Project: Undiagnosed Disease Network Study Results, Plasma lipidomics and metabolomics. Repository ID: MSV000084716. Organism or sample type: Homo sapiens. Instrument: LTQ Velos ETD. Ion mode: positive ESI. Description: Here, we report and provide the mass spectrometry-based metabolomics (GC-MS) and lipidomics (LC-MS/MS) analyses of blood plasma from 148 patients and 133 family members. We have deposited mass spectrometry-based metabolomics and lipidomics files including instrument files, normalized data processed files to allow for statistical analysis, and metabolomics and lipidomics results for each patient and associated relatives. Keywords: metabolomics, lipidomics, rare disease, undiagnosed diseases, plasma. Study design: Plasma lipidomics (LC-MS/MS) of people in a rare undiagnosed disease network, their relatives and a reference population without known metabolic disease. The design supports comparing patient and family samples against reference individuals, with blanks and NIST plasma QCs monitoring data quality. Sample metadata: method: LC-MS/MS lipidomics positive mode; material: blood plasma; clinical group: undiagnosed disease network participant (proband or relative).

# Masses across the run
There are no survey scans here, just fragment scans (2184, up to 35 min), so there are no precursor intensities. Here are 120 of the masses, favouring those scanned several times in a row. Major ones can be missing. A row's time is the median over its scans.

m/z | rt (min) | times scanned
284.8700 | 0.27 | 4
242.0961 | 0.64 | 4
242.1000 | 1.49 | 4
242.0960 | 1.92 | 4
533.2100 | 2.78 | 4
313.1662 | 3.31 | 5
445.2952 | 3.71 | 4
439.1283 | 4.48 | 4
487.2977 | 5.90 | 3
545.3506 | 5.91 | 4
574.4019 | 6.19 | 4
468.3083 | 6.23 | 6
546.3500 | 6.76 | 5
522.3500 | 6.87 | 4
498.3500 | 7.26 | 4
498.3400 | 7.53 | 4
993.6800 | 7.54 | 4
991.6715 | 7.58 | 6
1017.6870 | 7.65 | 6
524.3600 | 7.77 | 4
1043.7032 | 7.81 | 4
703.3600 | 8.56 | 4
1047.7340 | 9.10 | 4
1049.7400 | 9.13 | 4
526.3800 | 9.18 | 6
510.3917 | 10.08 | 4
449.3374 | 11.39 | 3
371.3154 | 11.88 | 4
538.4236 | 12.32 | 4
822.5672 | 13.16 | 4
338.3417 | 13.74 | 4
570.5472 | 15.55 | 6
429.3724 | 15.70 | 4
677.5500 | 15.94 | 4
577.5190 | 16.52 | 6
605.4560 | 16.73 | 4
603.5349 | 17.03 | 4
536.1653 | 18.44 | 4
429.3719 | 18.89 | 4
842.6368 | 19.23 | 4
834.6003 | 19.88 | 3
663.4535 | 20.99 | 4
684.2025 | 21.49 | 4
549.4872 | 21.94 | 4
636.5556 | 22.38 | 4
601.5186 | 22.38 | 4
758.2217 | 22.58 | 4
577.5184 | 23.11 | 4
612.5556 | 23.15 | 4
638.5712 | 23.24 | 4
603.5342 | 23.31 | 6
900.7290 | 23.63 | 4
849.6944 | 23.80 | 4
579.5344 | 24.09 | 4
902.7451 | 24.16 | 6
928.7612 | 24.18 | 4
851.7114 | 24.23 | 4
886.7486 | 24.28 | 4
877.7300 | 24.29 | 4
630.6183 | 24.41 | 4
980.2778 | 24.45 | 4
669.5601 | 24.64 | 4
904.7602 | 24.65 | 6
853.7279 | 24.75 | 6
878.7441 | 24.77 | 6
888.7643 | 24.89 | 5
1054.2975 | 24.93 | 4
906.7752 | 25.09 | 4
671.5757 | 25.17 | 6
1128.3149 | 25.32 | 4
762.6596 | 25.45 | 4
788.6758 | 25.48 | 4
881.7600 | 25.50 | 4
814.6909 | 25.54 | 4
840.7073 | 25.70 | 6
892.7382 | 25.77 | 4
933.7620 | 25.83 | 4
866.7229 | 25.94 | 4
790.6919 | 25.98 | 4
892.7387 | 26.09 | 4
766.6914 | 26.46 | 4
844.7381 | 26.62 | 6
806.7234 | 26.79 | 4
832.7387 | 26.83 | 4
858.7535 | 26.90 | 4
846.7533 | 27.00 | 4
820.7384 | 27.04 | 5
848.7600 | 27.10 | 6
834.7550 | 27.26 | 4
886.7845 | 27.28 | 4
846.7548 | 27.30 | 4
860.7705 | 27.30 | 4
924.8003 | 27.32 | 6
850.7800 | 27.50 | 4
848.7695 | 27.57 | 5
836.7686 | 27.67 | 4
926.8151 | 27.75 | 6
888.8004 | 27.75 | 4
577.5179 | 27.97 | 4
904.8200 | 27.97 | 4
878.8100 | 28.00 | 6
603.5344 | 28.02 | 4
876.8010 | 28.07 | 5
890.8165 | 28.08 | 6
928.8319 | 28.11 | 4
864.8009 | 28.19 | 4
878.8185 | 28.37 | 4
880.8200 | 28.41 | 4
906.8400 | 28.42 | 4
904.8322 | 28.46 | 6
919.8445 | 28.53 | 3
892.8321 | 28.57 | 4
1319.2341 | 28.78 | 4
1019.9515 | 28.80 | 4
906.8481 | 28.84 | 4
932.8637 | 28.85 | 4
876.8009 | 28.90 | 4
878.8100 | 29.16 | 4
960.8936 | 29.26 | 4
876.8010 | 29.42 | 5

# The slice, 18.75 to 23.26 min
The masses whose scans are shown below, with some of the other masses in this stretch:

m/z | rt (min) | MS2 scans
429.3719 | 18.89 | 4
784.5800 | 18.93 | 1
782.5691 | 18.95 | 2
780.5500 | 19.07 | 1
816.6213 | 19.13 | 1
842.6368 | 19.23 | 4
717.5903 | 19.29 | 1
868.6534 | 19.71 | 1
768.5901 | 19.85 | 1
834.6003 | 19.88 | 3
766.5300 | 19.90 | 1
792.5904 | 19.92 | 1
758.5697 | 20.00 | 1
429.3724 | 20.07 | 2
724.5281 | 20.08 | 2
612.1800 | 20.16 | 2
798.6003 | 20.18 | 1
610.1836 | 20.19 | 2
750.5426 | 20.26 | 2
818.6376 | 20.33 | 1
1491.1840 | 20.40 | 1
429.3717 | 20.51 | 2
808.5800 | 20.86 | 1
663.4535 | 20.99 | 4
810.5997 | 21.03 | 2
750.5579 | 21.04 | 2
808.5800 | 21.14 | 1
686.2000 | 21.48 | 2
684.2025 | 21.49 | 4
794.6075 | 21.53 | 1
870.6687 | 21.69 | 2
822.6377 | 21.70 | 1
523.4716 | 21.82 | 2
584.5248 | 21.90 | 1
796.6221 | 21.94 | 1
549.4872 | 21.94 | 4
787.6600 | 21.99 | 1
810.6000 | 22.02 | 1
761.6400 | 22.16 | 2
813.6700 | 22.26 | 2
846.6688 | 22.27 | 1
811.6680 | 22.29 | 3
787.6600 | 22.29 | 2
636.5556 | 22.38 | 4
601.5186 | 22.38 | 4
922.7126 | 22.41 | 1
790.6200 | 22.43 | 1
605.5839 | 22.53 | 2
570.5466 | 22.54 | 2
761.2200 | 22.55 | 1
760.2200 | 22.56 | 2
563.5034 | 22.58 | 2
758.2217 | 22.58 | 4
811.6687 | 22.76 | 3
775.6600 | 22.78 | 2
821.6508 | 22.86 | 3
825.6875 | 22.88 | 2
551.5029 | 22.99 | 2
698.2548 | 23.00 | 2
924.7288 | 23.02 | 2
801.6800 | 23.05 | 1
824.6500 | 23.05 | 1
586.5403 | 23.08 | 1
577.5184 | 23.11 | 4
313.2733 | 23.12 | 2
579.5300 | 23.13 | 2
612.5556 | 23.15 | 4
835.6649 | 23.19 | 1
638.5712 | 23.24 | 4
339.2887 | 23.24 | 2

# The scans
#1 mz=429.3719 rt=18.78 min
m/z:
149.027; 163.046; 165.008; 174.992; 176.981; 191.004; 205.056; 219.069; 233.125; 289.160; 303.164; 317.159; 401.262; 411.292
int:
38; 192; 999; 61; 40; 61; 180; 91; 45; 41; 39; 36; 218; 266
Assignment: Composition C29H49O2+; not identified further. A better scan would help confirm this. Some main peaks are unassigned, so the spectrum may be mixed.

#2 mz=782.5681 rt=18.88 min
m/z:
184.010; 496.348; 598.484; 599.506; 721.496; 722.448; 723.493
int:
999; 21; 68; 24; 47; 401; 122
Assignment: Tentative composition C44H81NO8P+.

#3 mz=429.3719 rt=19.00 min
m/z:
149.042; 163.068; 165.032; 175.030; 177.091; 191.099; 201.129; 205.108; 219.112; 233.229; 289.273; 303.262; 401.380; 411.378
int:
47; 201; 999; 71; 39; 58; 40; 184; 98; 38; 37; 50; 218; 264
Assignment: Composition C29H49O2+; not identified further. A better scan would help confirm this. Some main peaks are unassigned, so the spectrum may be mixed.

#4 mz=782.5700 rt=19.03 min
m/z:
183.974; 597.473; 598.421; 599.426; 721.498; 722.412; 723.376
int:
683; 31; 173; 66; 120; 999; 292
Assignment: Tentative composition C44H81NO8P+. A better scan would help confirm this. Some main peaks are unassigned, so the spectrum may be mixed.

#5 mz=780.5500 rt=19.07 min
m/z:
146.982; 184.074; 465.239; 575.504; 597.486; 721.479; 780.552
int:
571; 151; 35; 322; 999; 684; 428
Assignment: C42H80NNaO8P+; most likely C42H80NO8P as [M+Na]+. No structure assigned. Estimated probability 0.83. Likely class: Glycerophospholipids.
Peak assignments: 780.552 C42H80NNaO8P+ (precursor) | 721.479 C39H71NaO8P+ | 575.504 C37H67O4+ | 146.982 C2H5NaO4P+

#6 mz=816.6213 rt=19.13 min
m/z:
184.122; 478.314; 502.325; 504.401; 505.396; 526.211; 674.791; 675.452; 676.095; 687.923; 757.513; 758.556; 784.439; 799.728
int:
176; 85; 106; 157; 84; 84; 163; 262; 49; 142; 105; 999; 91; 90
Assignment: Tentative composition C44H87N3O8P+. This ion alone may not settle the call. Estimated probability 0.51.
Peak assignments: 758.556 C41H79N2O8P+• | 502.325 C21H49N3O8P+

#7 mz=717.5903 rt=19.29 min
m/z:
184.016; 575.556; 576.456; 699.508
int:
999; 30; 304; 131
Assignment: Probably SM 35:1;O2, C40H81N2O6P, as [M+H]+. Estimated probability 0.84.
Peak assignments: 184.016 C7H7NO3P+

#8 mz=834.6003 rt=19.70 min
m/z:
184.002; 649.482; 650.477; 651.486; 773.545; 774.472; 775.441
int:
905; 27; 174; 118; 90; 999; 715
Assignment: Tentative composition C48H85NO8P+. Some main peaks are unassigned, so the spectrum may be mixed.

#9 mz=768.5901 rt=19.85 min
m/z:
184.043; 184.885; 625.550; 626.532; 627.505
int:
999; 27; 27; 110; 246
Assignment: Tentative composition C44H83NO7P+. A better scan would help confirm this. Estimated probability 0.73.

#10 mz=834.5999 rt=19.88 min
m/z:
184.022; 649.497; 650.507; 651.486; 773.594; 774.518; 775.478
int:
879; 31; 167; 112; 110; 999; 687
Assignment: Tentative composition C48H85NO8P+. A better scan would help confirm this.

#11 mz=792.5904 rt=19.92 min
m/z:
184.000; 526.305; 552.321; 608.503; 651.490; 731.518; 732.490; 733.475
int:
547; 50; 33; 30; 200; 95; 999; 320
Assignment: Tentative composition C46H83NO7P+. Some main peaks are unassigned, so the spectrum may be mixed.

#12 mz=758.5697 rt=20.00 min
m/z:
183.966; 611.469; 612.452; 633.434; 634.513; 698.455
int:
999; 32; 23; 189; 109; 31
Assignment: Composition C42H81NO8P+; not identified further. A better scan would help confirm this. Some main peaks are unassigned, so the spectrum may be mixed.

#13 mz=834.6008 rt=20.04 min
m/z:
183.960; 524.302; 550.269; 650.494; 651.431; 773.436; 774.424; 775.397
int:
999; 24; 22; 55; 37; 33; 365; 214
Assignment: Tentative composition C48H85NO8P+. A better scan would help confirm this. Some main peaks are unassigned, so the spectrum may be mixed.

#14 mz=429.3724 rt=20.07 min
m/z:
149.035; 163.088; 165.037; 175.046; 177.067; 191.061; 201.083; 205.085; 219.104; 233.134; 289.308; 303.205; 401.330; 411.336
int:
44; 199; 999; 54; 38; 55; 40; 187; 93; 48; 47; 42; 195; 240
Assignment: Composition C29H49O2+; not identified further. A better scan would help confirm this. Some main peaks are unassigned, so the spectrum may be mixed.

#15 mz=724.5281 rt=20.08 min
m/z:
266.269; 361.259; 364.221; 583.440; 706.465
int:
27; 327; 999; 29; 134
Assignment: Tentative composition C41H75NO7P+. A better scan would help confirm this.

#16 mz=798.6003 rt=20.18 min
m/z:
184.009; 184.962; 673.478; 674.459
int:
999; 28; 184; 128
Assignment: Tentative composition C45H85NO8P+. A better scan would help confirm this.

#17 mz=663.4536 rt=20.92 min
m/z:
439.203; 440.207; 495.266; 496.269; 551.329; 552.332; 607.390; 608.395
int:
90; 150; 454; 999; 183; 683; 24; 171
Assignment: Likely Tris(2,4-di-tert-butylphenyl)phosphate, CC(C)(C)c1ccc(OP(=O)(Oc2ccc(C(C)(C)C)cc2C(C)(C)C)Oc2ccc(C(C)(C)C)cc2C(C)(C)C)c(C(C)(C)C)c1 (C42H63O4P, [M+H]+).

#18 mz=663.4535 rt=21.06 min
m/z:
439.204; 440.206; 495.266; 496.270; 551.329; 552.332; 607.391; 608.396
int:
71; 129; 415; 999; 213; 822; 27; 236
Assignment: Likely Tris(2,4-di-tert-butylphenyl)phosphate, CC(C)(C)c1ccc(OP(=O)(Oc2ccc(C(C)(C)C)cc2C(C)(C)C)Oc2ccc(C(C)(C)C)cc2C(C)(C)C)c(C(C)(C)C)c1 (C42H63O4P, [M+H]+).

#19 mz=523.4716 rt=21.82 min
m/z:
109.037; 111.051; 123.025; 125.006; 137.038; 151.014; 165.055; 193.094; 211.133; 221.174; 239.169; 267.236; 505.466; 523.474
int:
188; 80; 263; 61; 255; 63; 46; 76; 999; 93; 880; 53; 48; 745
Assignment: Composition C33H63O4+; not identified further. A better scan would help confirm this.

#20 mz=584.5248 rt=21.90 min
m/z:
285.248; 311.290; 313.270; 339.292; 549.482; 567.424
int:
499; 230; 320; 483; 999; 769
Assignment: Tentative composition C35H70NO5+. A better scan would help confirm this.

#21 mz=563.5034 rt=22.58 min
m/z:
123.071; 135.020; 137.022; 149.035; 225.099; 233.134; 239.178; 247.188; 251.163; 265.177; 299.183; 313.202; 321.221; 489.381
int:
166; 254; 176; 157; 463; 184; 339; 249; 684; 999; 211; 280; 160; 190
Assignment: Composition C36H67O4+; not identified further. A better scan would help confirm this. Some main peaks are unassigned, so the spectrum may be mixed.

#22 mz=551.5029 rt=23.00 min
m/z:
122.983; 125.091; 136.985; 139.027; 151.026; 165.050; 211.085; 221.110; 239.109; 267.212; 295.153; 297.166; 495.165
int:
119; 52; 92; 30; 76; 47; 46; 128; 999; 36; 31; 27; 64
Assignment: Composition C35H67O4+; not identified further. A better scan would help confirm this.

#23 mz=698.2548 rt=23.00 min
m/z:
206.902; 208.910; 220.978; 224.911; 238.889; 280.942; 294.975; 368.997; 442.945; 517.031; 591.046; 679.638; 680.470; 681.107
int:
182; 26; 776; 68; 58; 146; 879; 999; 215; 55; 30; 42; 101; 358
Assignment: Likely siloxane background ion. A better scan would help confirm this. Estimated probability 0.93.

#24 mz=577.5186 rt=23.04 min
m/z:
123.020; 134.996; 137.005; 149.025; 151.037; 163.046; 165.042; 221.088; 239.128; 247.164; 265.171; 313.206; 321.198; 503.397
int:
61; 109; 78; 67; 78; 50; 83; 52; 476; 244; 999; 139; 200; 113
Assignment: Composition C37H69O4+; not identified further. A better scan would help confirm this. Some main peaks are unassigned, so the spectrum may be mixed.

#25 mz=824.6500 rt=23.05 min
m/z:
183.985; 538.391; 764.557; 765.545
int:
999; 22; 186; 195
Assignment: Tentative composition C48H91NO7P+. A better scan would help confirm this. Some main peaks are unassigned, so the spectrum may be mixed.

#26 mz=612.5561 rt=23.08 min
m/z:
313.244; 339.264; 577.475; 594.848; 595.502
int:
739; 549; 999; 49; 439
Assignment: Composition C37H74NO5+; not identified further. A better scan would help confirm this. Some main peaks are unassigned, so the spectrum may be mixed.

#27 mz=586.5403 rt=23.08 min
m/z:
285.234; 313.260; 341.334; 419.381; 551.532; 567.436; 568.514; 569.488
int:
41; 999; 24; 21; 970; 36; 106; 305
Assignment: Tentative composition C35H72NO5+. A better scan would help confirm this.

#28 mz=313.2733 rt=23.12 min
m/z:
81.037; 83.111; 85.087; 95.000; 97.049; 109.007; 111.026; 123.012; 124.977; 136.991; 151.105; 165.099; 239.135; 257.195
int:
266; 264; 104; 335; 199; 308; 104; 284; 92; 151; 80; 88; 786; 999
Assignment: Composition C19H37O3+; not identified further. A better scan would help confirm this. Some main peaks are unassigned, so the spectrum may be mixed.

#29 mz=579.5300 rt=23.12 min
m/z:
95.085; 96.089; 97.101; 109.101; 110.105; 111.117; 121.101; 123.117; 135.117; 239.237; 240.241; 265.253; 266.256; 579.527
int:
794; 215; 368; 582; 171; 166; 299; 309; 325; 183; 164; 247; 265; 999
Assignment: Low-mass fragments fit 135.117 C10H15+, 123.117 C9H15+, 121.101 C9H13+, 111.117 C8H15+, 109.101 C8H13+, 97.101 C7H13+, 95.085 C7H11+. No formula scored well. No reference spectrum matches.

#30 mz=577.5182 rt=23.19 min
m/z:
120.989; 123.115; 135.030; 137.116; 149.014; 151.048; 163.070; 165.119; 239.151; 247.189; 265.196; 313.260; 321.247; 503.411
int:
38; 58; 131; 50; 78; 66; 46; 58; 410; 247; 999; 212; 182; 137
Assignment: Composition C37H69O4+; not identified further. A better scan would help confirm this.

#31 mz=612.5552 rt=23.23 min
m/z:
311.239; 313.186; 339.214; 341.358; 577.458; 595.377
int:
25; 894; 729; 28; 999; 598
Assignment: Composition C37H74NO5+; not identified further. A better scan would help confirm this. Some main peaks are unassigned, so the spectrum may be mixed.

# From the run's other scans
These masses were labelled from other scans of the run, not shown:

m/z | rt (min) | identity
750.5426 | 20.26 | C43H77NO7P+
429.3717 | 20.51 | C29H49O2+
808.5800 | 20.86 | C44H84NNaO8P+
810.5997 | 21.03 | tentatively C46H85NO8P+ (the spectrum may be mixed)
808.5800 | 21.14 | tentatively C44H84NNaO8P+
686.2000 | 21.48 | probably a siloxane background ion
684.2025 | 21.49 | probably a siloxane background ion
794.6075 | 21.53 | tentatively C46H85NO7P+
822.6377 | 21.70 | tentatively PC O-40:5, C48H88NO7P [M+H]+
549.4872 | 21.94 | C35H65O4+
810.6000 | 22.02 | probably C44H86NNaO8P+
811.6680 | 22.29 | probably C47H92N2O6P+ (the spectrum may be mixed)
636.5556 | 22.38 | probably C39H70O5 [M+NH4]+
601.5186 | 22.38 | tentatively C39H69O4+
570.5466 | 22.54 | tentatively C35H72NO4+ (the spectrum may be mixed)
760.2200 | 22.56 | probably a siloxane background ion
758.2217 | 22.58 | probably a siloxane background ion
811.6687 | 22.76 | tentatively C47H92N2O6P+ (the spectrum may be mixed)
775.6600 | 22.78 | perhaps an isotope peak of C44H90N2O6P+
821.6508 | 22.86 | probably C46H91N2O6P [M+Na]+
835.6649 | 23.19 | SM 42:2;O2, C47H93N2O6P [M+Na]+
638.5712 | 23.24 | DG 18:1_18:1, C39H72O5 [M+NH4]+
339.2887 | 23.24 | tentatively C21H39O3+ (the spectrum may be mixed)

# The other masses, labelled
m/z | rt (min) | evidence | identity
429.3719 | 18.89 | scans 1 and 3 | probably C29H49O2+ (the spectrum may be mixed)
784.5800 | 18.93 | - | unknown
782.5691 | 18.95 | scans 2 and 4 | tentatively C44H81NO8P+
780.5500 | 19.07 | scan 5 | probably C42H80NO8P [M+Na]+
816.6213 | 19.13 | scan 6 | tentatively C44H87N3O8P+
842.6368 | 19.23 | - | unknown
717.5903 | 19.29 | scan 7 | likely SM 35:1;O2, C40H81N2O6P [M+H]+
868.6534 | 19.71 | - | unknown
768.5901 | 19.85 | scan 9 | tentatively C44H83NO7P+
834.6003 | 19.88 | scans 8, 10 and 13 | tentatively C48H85NO8P+ (the spectrum may be mixed)
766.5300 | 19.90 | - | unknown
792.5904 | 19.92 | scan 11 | tentatively C46H83NO7P+ (the spectrum may be mixed)
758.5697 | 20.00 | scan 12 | probably C42H81NO8P+ (the spectrum may be mixed)
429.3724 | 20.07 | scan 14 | probably C29H49O2+ (the spectrum may be mixed)
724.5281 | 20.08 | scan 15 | tentatively C41H75NO7P+
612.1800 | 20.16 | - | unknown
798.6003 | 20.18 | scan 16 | tentatively C45H85NO8P+
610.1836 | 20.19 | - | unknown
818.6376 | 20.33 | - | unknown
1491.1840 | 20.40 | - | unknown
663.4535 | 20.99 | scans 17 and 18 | likely Tris(2,4-di-tert-butylphenyl)phosphate, C42H63O4P [M+H]+, usually a lab contaminant
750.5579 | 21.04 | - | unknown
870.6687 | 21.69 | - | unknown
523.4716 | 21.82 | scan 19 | probably C33H63O4+
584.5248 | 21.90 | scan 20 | tentatively C35H70NO5+
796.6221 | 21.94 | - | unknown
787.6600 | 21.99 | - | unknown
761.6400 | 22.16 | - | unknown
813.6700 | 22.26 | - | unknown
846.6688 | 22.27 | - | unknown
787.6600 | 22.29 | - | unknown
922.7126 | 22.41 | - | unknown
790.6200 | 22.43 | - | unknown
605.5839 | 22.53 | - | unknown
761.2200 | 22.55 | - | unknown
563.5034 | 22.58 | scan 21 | probably C36H67O4+ (the spectrum may be mixed)
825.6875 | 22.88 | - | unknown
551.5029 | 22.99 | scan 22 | probably C35H67O4+
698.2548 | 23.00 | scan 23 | probably a siloxane background ion
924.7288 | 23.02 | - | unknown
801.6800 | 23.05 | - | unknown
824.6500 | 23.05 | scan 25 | tentatively C48H91NO7P+ (the spectrum may be mixed)
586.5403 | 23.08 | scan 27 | tentatively C35H72NO5+
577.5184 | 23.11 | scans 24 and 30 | probably C37H69O4+ (the spectrum may be mixed)
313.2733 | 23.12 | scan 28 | probably C19H37O3+ (the spectrum may be mixed)
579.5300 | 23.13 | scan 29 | unknown
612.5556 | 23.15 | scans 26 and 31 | probably C37H74NO5+ (the spectrum may be mixed)